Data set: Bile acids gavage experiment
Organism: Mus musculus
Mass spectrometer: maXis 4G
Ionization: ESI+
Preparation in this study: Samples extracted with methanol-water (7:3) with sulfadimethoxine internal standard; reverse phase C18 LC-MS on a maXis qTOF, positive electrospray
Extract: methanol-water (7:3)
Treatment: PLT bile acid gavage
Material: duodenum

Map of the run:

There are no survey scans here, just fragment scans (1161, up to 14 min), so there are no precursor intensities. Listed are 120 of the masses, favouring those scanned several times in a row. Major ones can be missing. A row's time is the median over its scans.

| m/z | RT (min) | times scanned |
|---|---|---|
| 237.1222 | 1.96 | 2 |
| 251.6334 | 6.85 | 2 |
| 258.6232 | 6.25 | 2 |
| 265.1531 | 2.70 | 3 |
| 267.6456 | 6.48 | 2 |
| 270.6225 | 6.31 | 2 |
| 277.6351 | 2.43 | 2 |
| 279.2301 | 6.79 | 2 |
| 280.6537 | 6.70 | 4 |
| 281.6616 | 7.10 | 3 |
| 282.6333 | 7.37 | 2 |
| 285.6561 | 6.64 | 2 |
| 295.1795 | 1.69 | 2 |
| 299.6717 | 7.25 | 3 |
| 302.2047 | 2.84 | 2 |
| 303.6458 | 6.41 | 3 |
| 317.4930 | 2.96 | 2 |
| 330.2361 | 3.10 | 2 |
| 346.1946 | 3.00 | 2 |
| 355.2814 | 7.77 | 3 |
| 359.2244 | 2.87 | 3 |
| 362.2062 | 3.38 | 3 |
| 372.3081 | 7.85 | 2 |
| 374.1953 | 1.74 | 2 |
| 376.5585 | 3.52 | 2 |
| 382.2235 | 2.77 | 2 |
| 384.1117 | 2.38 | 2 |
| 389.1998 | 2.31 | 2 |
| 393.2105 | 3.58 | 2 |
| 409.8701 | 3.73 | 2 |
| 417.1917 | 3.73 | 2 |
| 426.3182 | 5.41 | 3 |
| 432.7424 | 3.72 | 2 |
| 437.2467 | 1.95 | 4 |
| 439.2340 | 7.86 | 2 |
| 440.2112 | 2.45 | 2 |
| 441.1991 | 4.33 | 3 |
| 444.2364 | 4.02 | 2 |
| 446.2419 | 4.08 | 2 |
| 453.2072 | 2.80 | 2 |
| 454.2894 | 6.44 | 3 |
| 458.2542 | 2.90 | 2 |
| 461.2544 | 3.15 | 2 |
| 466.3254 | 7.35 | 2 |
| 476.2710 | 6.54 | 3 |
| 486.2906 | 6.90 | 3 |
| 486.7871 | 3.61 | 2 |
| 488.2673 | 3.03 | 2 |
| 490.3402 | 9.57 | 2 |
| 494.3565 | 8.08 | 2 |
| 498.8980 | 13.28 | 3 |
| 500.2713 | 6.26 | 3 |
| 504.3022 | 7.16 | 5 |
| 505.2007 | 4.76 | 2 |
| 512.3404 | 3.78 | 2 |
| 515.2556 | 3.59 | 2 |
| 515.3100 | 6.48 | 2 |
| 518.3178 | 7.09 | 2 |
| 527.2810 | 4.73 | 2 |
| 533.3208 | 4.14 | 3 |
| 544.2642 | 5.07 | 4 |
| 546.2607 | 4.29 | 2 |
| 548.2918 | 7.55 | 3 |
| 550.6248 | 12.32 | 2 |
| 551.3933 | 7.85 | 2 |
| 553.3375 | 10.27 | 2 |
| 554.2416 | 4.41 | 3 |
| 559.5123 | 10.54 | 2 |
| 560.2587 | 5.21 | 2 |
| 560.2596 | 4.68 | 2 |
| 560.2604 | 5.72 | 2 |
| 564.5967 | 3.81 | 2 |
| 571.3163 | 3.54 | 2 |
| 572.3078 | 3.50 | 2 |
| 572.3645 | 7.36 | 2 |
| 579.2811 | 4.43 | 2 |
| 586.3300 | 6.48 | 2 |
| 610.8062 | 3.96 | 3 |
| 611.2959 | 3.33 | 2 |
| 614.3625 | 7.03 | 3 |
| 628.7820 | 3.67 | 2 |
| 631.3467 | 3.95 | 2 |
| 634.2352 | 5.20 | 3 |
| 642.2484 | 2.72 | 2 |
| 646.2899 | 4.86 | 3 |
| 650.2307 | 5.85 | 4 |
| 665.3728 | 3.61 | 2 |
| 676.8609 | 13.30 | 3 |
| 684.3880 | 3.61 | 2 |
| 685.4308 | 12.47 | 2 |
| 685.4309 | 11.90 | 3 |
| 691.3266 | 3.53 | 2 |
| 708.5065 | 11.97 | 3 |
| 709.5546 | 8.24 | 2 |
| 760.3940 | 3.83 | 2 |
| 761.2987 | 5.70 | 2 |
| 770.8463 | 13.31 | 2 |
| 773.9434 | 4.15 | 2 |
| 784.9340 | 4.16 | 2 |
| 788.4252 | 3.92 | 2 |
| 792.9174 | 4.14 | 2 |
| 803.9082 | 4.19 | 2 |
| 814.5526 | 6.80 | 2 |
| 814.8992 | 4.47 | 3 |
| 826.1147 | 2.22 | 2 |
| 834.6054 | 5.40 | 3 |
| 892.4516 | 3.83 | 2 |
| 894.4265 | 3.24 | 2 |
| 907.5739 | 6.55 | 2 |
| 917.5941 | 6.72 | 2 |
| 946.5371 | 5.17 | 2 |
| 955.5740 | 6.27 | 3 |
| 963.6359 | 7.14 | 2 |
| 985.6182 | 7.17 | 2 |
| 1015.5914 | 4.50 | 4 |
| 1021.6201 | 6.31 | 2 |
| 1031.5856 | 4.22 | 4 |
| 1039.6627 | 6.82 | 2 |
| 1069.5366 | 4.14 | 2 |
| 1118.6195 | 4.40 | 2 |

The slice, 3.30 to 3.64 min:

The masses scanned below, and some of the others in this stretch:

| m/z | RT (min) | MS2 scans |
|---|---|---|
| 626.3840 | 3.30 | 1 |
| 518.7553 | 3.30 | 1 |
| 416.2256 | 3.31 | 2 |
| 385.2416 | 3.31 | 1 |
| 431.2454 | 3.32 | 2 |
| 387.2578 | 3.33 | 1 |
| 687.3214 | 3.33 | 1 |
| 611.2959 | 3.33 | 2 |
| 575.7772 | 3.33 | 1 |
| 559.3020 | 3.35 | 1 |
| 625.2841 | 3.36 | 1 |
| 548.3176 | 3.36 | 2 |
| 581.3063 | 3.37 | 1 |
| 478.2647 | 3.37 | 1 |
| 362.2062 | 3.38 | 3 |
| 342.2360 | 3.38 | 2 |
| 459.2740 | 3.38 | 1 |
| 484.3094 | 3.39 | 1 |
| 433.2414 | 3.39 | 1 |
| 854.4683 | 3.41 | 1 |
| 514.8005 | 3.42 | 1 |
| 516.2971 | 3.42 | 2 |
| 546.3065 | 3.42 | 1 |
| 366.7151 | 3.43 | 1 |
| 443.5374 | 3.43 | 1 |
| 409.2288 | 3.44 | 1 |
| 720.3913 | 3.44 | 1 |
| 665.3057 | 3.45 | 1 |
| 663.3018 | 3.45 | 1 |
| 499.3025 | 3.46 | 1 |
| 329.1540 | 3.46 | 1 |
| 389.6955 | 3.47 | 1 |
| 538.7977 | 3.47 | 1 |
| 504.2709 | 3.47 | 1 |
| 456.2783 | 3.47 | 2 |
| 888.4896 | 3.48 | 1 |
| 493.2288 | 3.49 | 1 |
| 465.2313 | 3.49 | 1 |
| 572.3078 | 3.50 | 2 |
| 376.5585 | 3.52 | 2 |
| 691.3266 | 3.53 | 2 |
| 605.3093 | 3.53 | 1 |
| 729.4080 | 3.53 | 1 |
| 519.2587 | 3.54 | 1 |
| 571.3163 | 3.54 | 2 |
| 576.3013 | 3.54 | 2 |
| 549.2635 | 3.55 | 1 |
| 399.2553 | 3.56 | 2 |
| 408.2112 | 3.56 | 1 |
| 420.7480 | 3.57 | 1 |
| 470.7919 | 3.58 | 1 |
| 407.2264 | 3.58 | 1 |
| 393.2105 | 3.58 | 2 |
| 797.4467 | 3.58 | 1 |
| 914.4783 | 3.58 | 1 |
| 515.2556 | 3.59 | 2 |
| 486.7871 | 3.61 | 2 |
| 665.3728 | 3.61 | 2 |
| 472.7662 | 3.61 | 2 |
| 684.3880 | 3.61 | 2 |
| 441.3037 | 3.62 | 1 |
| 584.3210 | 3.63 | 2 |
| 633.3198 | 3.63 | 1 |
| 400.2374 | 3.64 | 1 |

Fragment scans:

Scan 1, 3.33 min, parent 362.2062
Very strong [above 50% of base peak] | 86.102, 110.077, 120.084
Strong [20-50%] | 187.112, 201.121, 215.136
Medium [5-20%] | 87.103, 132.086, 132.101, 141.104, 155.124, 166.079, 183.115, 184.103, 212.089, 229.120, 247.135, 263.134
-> Tentative composition C19H28N3O4+. A better scan would help confirm this. Some main peaks are unassigned, so the spectrum may be mixed.

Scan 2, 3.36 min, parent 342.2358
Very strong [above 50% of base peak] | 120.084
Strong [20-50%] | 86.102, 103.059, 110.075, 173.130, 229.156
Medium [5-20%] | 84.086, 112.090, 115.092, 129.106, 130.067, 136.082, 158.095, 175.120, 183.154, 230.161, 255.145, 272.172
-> Composition C17H32N3O4+; not identified further. A better scan would help confirm this. Some main peaks are unassigned, so the spectrum may be mixed.

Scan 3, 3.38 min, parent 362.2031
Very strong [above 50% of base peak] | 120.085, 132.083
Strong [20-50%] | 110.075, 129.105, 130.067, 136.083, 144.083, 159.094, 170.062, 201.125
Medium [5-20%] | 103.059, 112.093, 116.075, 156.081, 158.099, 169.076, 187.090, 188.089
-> Tentative composition C19H28N3O4+. A better scan would help confirm this. Some main peaks are unassigned, so the spectrum may be mixed.

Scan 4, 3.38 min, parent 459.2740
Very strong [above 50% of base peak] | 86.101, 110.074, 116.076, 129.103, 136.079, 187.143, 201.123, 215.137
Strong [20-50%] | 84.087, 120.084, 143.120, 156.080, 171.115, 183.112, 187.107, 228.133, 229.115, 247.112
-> By mass alone: 156.080 C11H10N+.

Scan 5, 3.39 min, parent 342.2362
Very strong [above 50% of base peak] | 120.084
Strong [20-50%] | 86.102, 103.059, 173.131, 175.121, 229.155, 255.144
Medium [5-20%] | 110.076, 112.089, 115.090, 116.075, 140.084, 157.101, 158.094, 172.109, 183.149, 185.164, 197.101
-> Composition C17H32N3O4+; not identified further. A better scan would help confirm this. Some main peaks are unassigned, so the spectrum may be mixed.

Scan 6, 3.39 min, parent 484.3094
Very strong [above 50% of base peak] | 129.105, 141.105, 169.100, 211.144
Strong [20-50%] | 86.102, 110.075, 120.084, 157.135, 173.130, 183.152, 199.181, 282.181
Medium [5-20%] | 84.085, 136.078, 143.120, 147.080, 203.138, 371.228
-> Composition C23H42N5O6+; not identified further. A better scan would help confirm this.

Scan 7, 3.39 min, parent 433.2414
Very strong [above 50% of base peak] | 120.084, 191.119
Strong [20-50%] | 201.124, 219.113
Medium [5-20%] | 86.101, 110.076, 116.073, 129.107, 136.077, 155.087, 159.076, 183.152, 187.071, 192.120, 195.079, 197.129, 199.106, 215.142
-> Tentative composition C22H33N4O5+.

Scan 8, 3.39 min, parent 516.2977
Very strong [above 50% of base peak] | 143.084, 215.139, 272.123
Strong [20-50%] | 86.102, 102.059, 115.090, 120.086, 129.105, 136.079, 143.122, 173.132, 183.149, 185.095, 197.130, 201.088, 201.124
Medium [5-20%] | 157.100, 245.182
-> By mass alone: 173.132 C13H17+, 157.100 C12H13+.

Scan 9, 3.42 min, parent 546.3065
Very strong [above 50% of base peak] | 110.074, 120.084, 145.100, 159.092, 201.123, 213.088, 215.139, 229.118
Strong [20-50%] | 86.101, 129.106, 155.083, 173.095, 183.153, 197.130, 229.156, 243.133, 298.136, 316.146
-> Tentative composition C24H44N5O9+. A better scan would help confirm this.
Annotated peaks: 159.092 C10H11N2+ | 173.095 C10H11N3+• | 201.123 C9H17N2O3+ | 213.088 C9H13N2O4+ | 215.139 C10H19N2O3+ | 229.118 C10H17N2O4+ | 229.156 C14H19N3+• | 243.133 C11H19N2O4+ | 298.136 C8H20N5O7+ | 316.146 C8H22N5O8+

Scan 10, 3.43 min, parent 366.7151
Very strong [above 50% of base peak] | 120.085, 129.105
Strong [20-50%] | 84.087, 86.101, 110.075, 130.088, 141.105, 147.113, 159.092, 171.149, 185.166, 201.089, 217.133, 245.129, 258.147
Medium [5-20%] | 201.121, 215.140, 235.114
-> No annotation.

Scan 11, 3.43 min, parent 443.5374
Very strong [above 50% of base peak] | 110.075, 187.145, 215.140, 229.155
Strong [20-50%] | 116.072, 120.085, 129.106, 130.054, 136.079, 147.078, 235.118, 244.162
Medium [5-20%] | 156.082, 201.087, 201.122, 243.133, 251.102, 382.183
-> By mass alone: 156.082 C11H10N+.

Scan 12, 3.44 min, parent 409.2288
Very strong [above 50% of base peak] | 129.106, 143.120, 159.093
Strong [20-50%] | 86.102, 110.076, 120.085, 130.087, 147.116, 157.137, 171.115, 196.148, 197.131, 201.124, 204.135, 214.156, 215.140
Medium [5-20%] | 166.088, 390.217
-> By mass alone: 147.116 C11H15+, 130.087 C6H12NO2+.

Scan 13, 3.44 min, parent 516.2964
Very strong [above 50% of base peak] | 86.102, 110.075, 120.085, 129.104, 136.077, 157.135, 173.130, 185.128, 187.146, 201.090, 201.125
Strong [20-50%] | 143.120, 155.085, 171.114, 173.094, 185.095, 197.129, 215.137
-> No confident match or formula.

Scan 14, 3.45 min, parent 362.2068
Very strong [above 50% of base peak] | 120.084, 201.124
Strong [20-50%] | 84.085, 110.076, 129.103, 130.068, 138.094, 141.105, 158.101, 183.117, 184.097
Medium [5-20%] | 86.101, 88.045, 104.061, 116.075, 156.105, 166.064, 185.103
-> Tentative composition C19H28N3O4+. A better scan would help confirm this. Some main peaks are unassigned, so the spectrum may be mixed.

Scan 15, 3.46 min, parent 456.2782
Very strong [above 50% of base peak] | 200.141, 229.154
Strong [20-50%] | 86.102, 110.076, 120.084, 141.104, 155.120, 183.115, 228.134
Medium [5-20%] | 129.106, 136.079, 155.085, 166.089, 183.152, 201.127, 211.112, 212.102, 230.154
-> Tentative composition C21H38N5O6+. A better scan would help confirm this.
Annotated peaks: 155.085 C12H11+ | 201.127 C14H17O+ | 211.112 C15H15O+ | 212.102 C9H14N3O3+ | 228.134 C10H18N3O3+ | 229.154 C11H21N2O3+ | 230.154 C15H20NO+

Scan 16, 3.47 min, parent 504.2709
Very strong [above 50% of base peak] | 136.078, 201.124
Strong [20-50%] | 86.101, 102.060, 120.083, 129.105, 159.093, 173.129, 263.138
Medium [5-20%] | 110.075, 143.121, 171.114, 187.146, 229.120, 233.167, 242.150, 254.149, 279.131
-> Unknown.

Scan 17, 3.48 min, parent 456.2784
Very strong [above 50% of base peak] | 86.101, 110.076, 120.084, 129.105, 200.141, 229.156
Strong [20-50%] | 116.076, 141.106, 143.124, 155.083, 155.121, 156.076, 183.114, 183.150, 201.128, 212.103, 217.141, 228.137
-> Tentative composition C21H38N5O6+. A better scan would help confirm this.

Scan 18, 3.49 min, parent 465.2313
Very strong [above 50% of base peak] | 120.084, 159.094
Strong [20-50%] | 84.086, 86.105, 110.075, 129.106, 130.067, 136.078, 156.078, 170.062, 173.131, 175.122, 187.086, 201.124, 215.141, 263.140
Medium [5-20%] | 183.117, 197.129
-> Composition C22H33N4O7+; not identified further. A better scan would help confirm this. Some main peaks are unassigned, so the spectrum may be mixed.

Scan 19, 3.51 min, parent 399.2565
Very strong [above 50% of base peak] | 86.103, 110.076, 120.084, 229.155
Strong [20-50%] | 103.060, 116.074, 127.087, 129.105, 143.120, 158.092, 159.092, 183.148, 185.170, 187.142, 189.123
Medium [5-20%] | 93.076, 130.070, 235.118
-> Tentative composition C19H35N4O5+. A better scan would help confirm this.

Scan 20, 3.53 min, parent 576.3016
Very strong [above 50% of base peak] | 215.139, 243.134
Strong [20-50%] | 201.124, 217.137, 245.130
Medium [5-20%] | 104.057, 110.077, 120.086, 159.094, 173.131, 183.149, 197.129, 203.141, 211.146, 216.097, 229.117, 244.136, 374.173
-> Ion C25H46N5O8S+, likely [M+H]+ of C25H45N5O8S; structure open. A better scan would help confirm this.
Annotated peaks: 159.094 C7H15N2S+ | 183.149 C10H19N2O+ | 197.129 C10H17N2O2+ | 201.124 C9H17N2O3+ | 203.141 C12H17N3+• | 215.139 C10H19N2O3+ | 216.097 C8H14N3O4+ | 217.137 C10H21N2OS+ | 229.117 C8H15N5O3+• | 243.134 C11H19N2O4+ | 374.173 C16H28N3O5S+

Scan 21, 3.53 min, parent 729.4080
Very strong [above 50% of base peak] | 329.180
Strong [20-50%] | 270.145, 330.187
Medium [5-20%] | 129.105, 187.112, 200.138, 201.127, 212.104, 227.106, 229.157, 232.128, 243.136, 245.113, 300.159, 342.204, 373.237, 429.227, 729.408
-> Ion C32H57N8O11+, likely [M+H]+ of C32H56N8O11; structure open. A better scan would help confirm this.
Annotated peaks: 187.112 C13H15O+ | 201.127 C14H17O+ | 212.104 C11H16O4+• | 232.128 C9H18N3O4+ | 243.136 C12H15N6+ | 245.113 C10H17N2O5+ | 300.159 C18H22NO3+ | 429.227 C25H33O6+ | 729.408 precursor

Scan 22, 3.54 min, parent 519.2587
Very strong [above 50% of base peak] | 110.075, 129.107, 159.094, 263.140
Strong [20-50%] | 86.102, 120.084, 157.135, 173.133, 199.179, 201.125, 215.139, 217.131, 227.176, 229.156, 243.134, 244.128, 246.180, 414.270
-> By mass alone: 173.133 C13H17+.

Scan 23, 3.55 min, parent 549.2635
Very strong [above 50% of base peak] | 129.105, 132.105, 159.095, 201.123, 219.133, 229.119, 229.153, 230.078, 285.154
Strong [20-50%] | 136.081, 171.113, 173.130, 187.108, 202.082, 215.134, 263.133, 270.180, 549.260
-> No confident match or formula.

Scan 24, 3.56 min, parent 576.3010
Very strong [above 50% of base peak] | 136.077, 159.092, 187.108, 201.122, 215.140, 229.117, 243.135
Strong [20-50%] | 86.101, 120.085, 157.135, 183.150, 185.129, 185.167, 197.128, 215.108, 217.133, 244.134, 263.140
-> Ion C25H46N5O8S+, likely [M+H]+ of C25H45N5O8S; structure open. A better scan would help confirm this.
Annotated peaks: 159.092 C10H11N2+ | 185.129 C9H17N2O2+ | 187.108 C8H15N2O3+ | 197.128 C10H17N2O2+ | 215.108 C14H15O2+ | 215.140 C10H19N2O3+ | 217.133 C13H17N2O+ | 243.135 C11H19N2O4+ | 244.134 C15H18NO2+ | 263.140 C14H19N2O3+

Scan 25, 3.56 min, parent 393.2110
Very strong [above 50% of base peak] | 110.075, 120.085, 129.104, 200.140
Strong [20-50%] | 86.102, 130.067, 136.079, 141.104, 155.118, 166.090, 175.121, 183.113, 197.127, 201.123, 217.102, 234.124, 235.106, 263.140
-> Tentative composition C19H29N4O5+.

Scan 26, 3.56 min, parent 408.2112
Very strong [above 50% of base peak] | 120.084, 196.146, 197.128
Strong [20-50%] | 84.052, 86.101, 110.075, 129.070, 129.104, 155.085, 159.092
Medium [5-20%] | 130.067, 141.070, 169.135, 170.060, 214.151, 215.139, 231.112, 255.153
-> Composition C20H30N3O6+; not identified further. A better scan would help confirm this.

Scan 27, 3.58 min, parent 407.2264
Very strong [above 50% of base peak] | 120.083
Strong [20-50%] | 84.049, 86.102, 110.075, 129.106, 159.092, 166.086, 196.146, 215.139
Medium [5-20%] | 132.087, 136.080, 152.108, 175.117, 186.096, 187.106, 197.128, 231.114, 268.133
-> Tentative composition C20H31N4O5+.

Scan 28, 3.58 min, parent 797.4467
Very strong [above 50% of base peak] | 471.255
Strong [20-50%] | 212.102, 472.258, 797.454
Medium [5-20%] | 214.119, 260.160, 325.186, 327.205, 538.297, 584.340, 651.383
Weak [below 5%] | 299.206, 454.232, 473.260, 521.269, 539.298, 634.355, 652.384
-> Ion C35H61N10O11+, likely [M+H]+ of C35H60N10O11; structure open.
Annotated peaks: 212.102 C9H14N3O3+ | 214.119 C9H16N3O3+ | 260.160 C11H22N3O4+ | 797.454 precursor

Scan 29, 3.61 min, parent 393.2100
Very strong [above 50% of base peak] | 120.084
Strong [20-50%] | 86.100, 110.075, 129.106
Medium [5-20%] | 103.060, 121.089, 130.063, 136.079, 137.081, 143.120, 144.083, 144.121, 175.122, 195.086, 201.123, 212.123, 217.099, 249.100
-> Ion C19H29N4O5+, likely [M+H]+ of C19H28N4O5; structure open. Some main peaks are unassigned, so the spectrum may be mixed.

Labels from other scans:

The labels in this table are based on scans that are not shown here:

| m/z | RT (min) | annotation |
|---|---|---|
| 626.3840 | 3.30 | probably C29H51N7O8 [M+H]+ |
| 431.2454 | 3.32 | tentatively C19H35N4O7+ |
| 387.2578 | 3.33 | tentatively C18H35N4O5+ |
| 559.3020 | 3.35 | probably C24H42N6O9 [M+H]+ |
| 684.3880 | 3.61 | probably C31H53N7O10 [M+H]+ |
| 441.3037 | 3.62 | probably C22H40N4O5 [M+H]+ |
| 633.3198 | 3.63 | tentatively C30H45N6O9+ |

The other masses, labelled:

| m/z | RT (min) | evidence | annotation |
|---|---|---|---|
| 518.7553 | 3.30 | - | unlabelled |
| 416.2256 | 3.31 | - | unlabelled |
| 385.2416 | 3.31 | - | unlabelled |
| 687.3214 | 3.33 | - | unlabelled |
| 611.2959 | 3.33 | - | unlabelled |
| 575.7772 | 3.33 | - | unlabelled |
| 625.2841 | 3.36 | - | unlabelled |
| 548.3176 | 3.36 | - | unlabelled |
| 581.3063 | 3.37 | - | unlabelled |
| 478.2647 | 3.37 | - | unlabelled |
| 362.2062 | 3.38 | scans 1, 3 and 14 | tentatively C19H28N3O4+ (the spectrum may be mixed) |
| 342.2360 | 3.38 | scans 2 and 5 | probably C17H32N3O4+ (the spectrum may be mixed) |
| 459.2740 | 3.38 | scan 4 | unlabelled |
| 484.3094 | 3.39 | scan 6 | probably C23H42N5O6+ |
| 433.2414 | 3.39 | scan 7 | tentatively C22H33N4O5+ |
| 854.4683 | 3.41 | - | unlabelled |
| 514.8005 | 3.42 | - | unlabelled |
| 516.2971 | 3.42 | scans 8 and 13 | unlabelled |
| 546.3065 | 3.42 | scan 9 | tentatively C24H44N5O9+ |
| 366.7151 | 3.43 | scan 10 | unlabelled |
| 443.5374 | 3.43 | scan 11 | unlabelled |
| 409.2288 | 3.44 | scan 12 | unlabelled |
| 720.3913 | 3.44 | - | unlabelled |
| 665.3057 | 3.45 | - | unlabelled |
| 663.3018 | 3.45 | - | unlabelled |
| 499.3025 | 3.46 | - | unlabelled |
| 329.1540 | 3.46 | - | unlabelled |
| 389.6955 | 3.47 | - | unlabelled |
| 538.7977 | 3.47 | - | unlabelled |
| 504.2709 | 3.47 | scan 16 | unlabelled |
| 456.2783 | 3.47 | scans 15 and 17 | tentatively C21H38N5O6+ |
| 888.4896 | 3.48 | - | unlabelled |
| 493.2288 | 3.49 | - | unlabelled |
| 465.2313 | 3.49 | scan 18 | probably C22H33N4O7+ (the spectrum may be mixed) |
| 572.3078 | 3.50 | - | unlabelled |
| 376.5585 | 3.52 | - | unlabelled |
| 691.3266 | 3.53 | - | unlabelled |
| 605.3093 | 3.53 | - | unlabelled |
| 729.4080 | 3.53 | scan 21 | probably C32H56N8O11 [M+H]+ |
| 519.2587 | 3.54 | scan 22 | unlabelled |
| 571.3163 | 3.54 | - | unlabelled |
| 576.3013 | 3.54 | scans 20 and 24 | probably C25H45N5O8S [M+H]+ |
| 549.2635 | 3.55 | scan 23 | unlabelled |
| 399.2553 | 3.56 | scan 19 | tentatively C19H35N4O5+ |
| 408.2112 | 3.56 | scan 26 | probably C20H30N3O6+ |
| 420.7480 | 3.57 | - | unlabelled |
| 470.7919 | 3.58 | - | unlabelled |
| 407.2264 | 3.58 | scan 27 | tentatively C20H31N4O5+ |
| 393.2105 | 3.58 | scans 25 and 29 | probably C19H28N4O5 [M+H]+ (the spectrum may be mixed) |
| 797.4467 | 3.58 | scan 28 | probably C35H60N10O11 [M+H]+ |
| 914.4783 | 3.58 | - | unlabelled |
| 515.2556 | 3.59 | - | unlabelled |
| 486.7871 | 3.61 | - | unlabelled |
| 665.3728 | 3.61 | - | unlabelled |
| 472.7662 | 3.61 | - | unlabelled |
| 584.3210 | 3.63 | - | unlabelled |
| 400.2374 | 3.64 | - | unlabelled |